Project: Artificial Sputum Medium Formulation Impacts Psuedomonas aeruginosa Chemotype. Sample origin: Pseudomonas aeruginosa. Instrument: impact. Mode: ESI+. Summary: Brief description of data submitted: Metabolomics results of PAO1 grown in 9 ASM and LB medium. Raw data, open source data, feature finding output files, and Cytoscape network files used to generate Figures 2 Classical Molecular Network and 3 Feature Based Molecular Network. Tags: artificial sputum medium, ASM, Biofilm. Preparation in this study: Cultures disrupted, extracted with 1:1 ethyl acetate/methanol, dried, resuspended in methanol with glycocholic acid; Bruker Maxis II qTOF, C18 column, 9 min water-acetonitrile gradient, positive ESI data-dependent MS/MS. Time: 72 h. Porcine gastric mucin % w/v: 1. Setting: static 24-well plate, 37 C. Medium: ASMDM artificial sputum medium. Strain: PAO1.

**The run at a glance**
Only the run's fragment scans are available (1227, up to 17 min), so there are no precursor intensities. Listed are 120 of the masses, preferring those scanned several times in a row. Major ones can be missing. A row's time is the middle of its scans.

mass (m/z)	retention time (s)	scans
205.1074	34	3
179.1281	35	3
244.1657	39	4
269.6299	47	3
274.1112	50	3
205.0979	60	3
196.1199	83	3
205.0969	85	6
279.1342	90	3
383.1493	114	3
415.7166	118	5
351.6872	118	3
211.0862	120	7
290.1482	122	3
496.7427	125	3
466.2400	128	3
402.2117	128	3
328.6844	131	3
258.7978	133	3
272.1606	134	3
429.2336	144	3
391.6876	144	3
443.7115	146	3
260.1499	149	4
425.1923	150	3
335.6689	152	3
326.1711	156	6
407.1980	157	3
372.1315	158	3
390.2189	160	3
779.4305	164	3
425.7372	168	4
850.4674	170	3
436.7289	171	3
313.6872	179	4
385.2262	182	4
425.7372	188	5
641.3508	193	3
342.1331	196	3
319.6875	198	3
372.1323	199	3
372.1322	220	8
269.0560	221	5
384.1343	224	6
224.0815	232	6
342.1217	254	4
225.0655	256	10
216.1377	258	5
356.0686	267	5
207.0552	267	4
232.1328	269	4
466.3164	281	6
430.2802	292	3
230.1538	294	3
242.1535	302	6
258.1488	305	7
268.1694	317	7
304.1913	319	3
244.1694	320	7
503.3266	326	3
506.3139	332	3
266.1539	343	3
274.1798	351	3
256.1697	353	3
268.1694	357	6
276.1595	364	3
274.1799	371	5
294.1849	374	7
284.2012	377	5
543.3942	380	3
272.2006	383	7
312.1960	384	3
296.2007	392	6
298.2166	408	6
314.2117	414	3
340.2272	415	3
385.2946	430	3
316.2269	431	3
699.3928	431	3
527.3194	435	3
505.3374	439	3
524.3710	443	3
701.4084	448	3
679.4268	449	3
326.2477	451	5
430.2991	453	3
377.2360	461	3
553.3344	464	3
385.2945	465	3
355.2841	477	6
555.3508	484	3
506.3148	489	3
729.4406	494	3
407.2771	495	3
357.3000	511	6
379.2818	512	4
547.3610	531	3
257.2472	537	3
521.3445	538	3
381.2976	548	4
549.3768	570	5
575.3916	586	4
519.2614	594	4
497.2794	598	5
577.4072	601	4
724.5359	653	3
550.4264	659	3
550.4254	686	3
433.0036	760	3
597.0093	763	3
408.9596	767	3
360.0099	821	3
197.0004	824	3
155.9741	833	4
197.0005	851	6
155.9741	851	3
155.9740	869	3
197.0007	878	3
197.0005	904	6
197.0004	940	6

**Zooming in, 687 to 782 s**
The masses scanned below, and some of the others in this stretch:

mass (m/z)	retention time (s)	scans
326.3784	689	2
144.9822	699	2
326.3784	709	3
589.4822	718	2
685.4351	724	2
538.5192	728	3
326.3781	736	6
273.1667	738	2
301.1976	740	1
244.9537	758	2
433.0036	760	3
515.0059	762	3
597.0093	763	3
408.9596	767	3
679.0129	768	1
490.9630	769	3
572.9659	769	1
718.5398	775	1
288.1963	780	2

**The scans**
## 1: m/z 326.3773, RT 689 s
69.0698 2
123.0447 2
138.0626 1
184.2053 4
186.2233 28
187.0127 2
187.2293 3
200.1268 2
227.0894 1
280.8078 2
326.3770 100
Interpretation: Ion formula C22H48N+; adduct and structure open. This scan alone may not settle the call.

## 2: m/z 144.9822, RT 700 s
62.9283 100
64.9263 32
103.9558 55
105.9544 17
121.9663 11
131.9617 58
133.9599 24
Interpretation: Reads as inorganic or metal-containing ion. (p = 0.80)

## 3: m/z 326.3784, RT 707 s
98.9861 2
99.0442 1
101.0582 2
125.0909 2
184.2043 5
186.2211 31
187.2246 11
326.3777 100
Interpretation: Tentatively Didecyl-dimethylammonium, CCCCCCCCCC[N+](C)(C)CCCCCCCCCC or a related isomer (C22H48N, [M]+). (p = 0.58). Class: Organonitrogen compounds. This scan alone may not settle the call.
Peaks: 186.2211 = C12H28N+ | 326.3777 = C22H48N+ (precursor)

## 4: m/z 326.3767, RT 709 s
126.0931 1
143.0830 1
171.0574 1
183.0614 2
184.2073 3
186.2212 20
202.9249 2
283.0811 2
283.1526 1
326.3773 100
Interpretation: Tentatively Didecyl-dimethylammonium, CCCCCCCCCC[N+](C)(C)CCCCCCCCCC or a related isomer (C22H48N, [M]+). (p = 0.62). Class: Organonitrogen compounds.
Peaks: 186.2212 = C12H28N+ | 326.3773 = C22H48N+ (precursor)

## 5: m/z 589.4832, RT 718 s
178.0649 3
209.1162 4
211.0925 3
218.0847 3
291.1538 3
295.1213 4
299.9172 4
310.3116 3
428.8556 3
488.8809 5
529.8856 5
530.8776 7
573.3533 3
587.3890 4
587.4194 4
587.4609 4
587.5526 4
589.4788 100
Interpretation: Ion formula probably C37H65O5+. This scan alone may not settle the call.

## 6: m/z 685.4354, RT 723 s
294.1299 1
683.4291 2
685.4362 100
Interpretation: Ion formula C42H63NaO4P+; adduct and structure open. Another ion of the same compound would help confirm this.

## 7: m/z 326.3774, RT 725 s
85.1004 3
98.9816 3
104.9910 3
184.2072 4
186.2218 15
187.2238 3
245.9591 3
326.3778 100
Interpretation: Tentatively Didecyl-dimethylammonium, CCCCCCCCCC[N+](C)(C)CCCCCCCCCC or a related isomer (C22H48N, [M]+). (p = 0.55). Class: Organonitrogen compounds.
Peaks: 85.1004 = C6H13+ | 186.2218 = C12H28N+ | 326.3778 = C22H48N+ (precursor)

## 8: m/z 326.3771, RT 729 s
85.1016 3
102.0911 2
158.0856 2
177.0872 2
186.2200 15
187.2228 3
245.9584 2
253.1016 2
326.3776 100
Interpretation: Ion formula C22H48N+; adduct and structure open. This scan alone may not settle the call.

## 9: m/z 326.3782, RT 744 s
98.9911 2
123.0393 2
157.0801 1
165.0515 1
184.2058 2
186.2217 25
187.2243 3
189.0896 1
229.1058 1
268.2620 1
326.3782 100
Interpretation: Tentatively Didecyl-dimethylammonium, CCCCCCCCCC[N+](C)(C)CCCCCCCCCC or a related isomer (C22H48N, [M]+). (p = 0.57). Class: Organonitrogen compounds. This scan alone may not settle the call.
Peaks: 184.2058 = C12H26N+ | 186.2217 = C12H28N+ | 326.3782 = C22H48N+ (precursor)

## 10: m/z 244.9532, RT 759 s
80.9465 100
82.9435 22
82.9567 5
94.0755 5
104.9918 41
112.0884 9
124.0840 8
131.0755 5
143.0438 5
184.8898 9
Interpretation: Reads as inorganic or metal-containing ion. (p = 0.80)

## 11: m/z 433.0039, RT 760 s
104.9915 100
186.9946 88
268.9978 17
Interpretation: Probably not a sample metabolite as such: salt cluster ion, C10H15O10Na6+. (p = 0.68)

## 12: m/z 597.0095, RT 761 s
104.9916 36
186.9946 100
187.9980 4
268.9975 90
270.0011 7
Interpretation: Probably not a sample metabolite as such: salt cluster ion, C14H21O14Na8+. (p = 0.85)

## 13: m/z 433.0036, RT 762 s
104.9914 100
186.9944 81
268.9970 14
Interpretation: Probably not a sample metabolite as such: salt cluster ion, C10H15O10Na6+. (p = 0.87)

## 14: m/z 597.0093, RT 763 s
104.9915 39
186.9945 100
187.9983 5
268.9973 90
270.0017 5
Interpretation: Probably not a sample metabolite as such: salt cluster ion, C14H21O14Na8+. (p = 0.85)

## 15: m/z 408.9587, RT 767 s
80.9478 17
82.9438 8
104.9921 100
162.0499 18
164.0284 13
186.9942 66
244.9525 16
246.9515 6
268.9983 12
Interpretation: Probably not a sample metabolite as such: salt cluster ion, C8H12O8ClNa6+. (p = 0.94)

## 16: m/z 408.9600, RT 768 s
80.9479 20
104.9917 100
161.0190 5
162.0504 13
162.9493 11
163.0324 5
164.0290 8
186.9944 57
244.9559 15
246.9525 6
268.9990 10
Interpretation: Probably not a sample metabolite as such: salt cluster ion, C8H12O8ClNa6+. (p = 0.94)

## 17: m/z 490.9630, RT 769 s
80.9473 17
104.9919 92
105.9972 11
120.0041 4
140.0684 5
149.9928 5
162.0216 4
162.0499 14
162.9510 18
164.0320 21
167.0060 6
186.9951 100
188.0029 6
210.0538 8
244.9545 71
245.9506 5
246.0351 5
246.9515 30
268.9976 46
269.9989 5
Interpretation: Probably not a sample metabolite as such: salt cluster ion, C10H15O10ClNa7+. (p = 0.60)

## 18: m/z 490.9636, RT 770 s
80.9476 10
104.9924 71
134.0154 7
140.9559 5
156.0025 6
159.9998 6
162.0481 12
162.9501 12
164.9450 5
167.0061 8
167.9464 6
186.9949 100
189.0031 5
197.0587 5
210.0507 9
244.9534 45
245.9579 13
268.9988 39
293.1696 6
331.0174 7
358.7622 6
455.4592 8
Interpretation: Probably not a sample metabolite as such: salt cluster ion, C10H15O10ClNa7+. (p = 0.83)

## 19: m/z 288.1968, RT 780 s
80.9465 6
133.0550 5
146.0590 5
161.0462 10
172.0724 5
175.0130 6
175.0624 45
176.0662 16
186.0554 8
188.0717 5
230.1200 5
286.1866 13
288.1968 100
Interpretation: Ion formula C18H26NO2+; adduct and structure open. This scan alone may not settle the call.

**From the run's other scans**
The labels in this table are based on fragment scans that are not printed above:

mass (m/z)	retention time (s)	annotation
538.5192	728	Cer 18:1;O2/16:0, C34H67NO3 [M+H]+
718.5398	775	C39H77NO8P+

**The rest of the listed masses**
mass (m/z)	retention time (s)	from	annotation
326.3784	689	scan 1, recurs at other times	probably C22H48N+ (perhaps background, or a peak's tail)
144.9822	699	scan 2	probably an inorganic or metal-containing ion
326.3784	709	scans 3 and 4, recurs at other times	tentatively Didecyl-dimethylammonium or an isomer, C22H48N [M]+, usually a lab contaminant (perhaps background, or a peak's tail)
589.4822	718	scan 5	tentatively C37H65O5+
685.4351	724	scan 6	probably C42H63NaO4P+
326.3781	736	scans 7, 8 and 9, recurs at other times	tentatively Didecyl-dimethylammonium or an isomer, C22H48N [M]+, usually a lab contaminant (perhaps background, or a peak's tail)
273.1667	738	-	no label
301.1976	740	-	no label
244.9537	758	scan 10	probably an inorganic or metal-containing ion
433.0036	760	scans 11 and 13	probably a salt cluster ion
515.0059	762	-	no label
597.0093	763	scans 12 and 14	probably a salt cluster ion
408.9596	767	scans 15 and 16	probably a salt cluster ion
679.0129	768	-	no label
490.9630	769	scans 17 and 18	probably a salt cluster ion
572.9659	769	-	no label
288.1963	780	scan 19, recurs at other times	probably C18H26NO2+ (perhaps background, or a peak's tail)